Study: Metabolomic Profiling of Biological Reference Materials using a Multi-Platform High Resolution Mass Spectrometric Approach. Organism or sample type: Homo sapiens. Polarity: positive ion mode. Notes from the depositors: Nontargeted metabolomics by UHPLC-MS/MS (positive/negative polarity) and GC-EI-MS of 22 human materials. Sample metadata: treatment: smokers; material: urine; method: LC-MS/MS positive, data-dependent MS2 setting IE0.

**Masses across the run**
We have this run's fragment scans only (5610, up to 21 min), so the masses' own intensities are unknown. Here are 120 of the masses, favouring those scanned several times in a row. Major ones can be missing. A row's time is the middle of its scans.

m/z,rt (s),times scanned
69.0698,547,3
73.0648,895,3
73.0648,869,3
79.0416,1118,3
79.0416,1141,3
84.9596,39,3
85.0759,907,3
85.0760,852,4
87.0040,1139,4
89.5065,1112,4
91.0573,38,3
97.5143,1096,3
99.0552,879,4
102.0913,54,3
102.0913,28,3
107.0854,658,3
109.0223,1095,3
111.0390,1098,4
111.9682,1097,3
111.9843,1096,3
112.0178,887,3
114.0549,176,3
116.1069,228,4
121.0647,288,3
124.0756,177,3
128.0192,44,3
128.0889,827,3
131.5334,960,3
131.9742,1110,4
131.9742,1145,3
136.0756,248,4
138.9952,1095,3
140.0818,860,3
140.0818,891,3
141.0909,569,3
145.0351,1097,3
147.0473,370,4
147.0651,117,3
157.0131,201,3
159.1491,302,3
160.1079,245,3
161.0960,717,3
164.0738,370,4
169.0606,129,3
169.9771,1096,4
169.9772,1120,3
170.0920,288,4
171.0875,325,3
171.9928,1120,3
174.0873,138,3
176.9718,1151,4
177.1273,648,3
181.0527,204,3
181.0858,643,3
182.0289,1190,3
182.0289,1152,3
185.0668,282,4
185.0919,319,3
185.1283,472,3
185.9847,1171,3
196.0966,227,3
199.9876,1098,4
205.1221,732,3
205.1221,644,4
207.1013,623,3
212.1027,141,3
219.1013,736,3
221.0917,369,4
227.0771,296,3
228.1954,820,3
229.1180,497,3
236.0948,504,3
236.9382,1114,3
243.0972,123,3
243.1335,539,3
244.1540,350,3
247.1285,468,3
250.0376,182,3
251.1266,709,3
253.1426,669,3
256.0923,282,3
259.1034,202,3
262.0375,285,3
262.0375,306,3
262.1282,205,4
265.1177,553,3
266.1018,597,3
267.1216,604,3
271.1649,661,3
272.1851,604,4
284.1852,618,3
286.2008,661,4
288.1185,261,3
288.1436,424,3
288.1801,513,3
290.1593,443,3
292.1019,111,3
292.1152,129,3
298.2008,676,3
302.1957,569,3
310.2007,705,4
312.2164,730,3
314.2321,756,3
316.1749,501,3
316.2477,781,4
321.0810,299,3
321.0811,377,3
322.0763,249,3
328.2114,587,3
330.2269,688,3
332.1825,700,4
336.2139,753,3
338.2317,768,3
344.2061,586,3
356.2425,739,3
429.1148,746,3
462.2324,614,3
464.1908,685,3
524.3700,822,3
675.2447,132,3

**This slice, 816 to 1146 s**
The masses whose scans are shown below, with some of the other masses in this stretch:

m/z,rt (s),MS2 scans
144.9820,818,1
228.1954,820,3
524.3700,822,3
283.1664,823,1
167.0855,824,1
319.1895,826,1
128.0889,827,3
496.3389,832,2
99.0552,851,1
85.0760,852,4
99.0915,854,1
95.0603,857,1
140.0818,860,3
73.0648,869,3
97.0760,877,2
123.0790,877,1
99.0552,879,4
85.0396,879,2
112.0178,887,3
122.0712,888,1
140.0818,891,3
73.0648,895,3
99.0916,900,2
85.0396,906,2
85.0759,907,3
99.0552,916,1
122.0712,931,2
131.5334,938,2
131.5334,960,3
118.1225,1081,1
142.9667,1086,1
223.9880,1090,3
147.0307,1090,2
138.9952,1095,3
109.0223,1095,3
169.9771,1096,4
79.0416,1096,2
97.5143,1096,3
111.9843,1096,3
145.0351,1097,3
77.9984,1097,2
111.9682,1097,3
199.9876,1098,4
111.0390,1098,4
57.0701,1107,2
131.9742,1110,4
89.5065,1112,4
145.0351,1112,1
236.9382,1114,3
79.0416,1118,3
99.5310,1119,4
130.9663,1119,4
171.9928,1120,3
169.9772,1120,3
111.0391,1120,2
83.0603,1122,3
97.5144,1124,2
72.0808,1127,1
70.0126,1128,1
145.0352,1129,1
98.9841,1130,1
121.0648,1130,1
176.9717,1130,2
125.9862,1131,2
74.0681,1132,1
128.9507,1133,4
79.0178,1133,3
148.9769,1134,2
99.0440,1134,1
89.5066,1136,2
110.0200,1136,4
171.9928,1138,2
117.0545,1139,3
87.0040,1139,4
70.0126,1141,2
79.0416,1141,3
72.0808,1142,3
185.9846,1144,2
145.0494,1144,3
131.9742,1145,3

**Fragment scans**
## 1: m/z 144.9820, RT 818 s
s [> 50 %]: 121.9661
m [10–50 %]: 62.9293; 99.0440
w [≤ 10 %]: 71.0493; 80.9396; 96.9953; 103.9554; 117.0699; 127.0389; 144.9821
Likely inorganic or metal-containing ion.

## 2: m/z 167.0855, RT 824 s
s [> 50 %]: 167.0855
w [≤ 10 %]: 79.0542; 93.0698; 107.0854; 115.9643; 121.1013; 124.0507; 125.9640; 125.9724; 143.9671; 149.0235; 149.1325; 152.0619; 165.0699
Best ion formula, uncertain: C13H11+.

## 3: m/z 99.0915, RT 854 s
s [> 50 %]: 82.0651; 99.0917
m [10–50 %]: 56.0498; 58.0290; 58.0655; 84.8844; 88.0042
Ion formula C5H11N2+; adduct and structure open.
Peak formulas, by exact mass:
- 56.0498 = C3H6N+ (loss of C2H5N)
- 58.0655 = C3H8N+ (loss of C2H3N)
- 82.0651 = C5H8N+ (loss of NH3)
- 99.0917 = C5H11N2+ (precursor)

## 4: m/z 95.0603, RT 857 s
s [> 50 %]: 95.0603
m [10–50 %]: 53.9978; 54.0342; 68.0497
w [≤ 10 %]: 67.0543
Ion formula C5H7N2+; adduct and structure open.
Peak formulas, by exact mass:
- 54.0342 = C3H4N+ (loss of C2H3N)
- 68.0497 = C4H6N+ (loss of HCN)
- 95.0603 = C5H7N2+ (precursor)

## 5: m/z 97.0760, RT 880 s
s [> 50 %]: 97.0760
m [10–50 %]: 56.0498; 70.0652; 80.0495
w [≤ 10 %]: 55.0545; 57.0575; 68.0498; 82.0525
Ion formula C5H9N2+; adduct and structure open.
Peak formulas, by exact mass:
- 55.0545 = C4H7+ (loss of CH2N2)
- 56.0498 = C3H6N+ (loss of C2H3N)
- 68.0498 = C4H6N+ (loss of CH3N)
- 70.0652 = C4H8N+ (loss of HCN)
- 80.0495 = C5H6N+ (loss of NH3)
- 97.0760 = C5H9N2+ (precursor)

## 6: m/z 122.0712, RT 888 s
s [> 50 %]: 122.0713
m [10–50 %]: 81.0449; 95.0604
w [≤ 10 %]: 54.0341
Ion formula C6H8N3+; adduct and structure open.
Peak formulas, by exact mass:
- 54.0341 = C3H4N+ (loss of C3H4N2)
- 81.0449 = C4H5N2+ (loss of C2H3N)
- 95.0604 = C5H7N2+ (loss of HCN)
- 122.0713 = C6H8N3+ (precursor)

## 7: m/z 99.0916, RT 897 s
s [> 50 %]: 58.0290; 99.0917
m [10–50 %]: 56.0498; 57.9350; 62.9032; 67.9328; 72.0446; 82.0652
Likely formula C5H10N2 ([M+H]+, ion C5H11N2+).

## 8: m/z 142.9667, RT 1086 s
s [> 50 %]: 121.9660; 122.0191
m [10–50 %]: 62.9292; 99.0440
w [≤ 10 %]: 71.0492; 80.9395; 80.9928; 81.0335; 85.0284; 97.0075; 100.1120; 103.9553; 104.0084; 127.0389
No confident match or formula.

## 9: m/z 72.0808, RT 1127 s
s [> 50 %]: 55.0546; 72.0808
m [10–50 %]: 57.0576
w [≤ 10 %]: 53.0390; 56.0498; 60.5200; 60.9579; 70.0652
Likely formula C4H9N ([M+H]+, ion C4H10N+).
Peak formulas, by exact mass:
- 55.0546 = C4H7+ (loss of NH3)
- 72.0808 = C4H10N+ (precursor)
Ranked candidates:
- Pyrrolidine, C1CCNC1 as [M+H]+, p=0.25
- 1-amino-2-methylpropan-2-ol, CC(C)(O)CN as [M+H-H2O]+, p=0.05
- not listed, p=0.70

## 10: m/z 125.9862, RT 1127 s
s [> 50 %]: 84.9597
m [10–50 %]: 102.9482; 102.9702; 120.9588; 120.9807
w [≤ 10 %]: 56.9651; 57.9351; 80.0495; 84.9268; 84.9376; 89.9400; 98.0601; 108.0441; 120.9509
Likely inorganic or metal-containing ion.

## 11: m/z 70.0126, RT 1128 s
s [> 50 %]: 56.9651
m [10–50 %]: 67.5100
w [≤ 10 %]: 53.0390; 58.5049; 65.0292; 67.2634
Likely inorganic or metal-containing ion. A better scan would help confirm this.

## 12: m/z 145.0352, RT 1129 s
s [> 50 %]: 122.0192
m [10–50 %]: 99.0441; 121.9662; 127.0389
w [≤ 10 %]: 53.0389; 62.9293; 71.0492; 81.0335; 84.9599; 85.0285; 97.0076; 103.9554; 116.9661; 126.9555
By mass alone: 99.0441 C5H7O2+, 71.0492 C4H7O+.

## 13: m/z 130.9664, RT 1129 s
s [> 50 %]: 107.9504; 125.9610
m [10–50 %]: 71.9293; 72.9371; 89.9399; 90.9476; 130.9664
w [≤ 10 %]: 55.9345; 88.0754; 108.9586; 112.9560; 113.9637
Likely inorganic or metal-containing ion.

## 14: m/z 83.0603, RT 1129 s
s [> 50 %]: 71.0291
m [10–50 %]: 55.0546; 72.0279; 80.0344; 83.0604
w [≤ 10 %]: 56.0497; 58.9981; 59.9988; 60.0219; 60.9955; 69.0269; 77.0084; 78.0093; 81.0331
Likely formula C4H6N2 ([M+H]+, ion C4H7N2+). Some main peaks are unassigned, so the spectrum may be mixed.

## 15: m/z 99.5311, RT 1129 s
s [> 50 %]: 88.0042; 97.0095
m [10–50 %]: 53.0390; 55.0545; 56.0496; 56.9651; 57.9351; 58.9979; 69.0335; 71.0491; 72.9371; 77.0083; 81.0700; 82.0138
Unknown.

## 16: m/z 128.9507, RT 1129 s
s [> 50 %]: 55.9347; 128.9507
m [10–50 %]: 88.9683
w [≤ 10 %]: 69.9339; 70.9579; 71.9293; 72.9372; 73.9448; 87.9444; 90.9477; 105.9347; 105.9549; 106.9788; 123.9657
Likely inorganic or metal-containing ion.

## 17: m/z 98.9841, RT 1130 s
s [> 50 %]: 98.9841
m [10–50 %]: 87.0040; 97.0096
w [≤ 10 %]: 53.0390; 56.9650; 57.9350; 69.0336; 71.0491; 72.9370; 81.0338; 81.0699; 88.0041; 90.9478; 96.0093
Unassigned.

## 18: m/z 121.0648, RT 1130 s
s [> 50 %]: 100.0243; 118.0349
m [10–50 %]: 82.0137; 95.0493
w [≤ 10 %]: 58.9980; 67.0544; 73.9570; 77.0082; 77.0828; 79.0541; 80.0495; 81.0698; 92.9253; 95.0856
Best ion formula, uncertain: C8H9O+. Some main peaks are unassigned, so the spectrum may be mixed.

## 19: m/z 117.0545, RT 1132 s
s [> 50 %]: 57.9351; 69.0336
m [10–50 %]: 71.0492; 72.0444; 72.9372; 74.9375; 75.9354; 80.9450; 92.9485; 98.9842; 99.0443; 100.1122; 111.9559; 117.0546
Likely formula C5H8O3 ([M+H]+, ion C5H9O3+).

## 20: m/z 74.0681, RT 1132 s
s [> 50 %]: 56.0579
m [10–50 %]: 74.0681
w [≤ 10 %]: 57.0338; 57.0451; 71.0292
Ion formula C4H9O+; adduct and structure open. What was isolated is the M+1 isotope of that ion.

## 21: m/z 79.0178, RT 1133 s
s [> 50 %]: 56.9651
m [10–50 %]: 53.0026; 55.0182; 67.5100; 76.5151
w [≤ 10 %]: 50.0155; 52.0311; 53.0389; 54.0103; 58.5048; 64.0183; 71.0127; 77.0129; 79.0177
Ion formula C5H3O+; adduct and structure open. Possibly formed in the source.

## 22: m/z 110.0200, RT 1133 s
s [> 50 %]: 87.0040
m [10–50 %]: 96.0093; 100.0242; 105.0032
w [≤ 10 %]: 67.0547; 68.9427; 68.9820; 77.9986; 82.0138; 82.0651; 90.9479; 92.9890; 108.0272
Likely inorganic or metal-containing ion.

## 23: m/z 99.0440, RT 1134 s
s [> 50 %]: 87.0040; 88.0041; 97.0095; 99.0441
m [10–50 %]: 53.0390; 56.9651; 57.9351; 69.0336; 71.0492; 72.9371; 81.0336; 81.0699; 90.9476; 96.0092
Best ion formula, uncertain: C5H7O2+.

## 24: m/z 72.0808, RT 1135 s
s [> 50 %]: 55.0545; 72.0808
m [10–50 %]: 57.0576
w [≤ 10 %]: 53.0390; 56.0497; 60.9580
Likely formula C4H9N ([M+H]+, ion C4H10N+).
Peak formulas, by exact mass:
- 55.0545 = C4H7+ (loss of NH3)
- 72.0808 = C4H10N+ (precursor)
Ranked candidates:
- Pyrrolidine, C1CCNC1 as [M+H]+, p=0.25
- 1-amino-2-methylpropan-2-ol, CC(C)(O)CN as [M+H-H2O]+, p=0.05
- not listed, p=0.70

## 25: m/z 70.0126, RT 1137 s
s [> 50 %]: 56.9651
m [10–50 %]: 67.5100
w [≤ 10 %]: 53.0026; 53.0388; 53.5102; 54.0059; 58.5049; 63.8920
Likely inorganic or metal-containing ion. A better scan would help confirm this.

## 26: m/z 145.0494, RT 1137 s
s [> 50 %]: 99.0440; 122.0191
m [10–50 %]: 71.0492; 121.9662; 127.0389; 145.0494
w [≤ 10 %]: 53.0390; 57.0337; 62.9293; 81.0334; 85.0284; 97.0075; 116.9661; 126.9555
Ion formula C6H9O4+; adduct and structure open. Possibly formed in the source. Some main peaks are unassigned, so the spectrum may be mixed.

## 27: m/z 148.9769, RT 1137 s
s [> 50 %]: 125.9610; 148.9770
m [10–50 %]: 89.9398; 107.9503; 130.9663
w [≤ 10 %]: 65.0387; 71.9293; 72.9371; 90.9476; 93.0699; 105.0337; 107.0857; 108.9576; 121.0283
Likely inorganic or metal-containing ion.

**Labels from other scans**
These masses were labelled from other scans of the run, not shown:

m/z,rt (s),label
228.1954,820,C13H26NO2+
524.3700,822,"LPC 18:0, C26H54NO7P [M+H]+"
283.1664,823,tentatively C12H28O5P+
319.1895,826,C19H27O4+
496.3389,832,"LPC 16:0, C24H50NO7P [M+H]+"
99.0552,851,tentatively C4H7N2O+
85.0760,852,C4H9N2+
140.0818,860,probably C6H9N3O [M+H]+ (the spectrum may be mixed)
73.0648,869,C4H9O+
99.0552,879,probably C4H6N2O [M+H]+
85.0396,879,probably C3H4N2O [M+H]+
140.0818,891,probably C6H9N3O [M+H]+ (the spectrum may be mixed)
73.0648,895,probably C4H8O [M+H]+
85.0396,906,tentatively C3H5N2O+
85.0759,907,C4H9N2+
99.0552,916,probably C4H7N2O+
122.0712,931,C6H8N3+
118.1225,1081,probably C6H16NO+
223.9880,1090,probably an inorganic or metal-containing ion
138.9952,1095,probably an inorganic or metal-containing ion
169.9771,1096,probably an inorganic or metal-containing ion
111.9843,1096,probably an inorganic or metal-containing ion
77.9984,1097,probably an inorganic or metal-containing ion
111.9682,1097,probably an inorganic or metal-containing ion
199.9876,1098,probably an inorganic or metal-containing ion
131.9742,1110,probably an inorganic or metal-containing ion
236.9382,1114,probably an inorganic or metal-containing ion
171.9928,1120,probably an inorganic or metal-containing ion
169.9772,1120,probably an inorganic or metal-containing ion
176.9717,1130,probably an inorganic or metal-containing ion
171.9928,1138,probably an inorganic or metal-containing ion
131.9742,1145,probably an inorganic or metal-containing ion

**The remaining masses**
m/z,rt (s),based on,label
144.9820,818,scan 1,probably an inorganic or metal-containing ion
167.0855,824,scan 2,tentatively C13H11+
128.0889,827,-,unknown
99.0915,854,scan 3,C5H11N2+
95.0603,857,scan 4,C5H7N2+
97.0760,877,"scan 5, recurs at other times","C5H9N2+ (perhaps background, or a peak's tail)"
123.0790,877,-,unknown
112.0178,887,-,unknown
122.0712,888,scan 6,C6H8N3+
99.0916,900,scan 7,probably C5H10N2 [M+H]+
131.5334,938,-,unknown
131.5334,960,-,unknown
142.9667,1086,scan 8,unknown
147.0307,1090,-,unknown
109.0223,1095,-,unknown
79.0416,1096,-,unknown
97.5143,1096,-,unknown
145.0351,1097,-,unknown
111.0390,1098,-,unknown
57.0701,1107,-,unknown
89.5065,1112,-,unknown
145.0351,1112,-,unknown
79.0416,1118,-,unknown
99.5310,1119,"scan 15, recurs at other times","unknown (perhaps background, or a peak's tail)"
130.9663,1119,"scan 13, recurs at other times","probably an inorganic or metal-containing ion (perhaps background, or a peak's tail)"
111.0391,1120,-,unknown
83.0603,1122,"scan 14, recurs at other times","probably C4H6N2 [M+H]+ (the spectrum may be mixed) (perhaps background, or a peak's tail)"
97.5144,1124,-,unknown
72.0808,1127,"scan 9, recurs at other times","probably C4H9N [M+H]+ (perhaps background, or a peak's tail)"
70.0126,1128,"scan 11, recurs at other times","probably an inorganic or metal-containing ion (perhaps background, or a peak's tail)"
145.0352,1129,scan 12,unknown
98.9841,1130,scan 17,unknown
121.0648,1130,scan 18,tentatively C8H9O+ (the spectrum may be mixed)
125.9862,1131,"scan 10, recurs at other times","probably an inorganic or metal-containing ion (perhaps background, or a peak's tail)"
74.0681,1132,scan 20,perhaps an isotope peak of C4H9O+
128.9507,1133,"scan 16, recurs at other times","probably an inorganic or metal-containing ion (perhaps background, or a peak's tail)"
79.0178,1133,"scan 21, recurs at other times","probably C5H3O+ (perhaps background, or a peak's tail)"
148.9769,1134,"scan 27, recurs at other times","probably an inorganic or metal-containing ion (perhaps background, or a peak's tail)"
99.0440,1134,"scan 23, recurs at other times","tentatively C5H7O2+ (perhaps background, or a peak's tail)"
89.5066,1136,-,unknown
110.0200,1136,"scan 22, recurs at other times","probably an inorganic or metal-containing ion (perhaps background, or a peak's tail)"
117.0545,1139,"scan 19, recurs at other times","probably C5H8O3 [M+H]+ (perhaps background, or a peak's tail)"
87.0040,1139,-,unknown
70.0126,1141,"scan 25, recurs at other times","probably an inorganic or metal-containing ion (perhaps background, or a peak's tail)"
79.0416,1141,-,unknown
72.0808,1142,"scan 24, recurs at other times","probably C4H9N [M+H]+ (perhaps background, or a peak's tail)"
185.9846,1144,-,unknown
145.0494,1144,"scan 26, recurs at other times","probably C6H9O4+ (the spectrum may be mixed) (perhaps background, or a peak's tail)"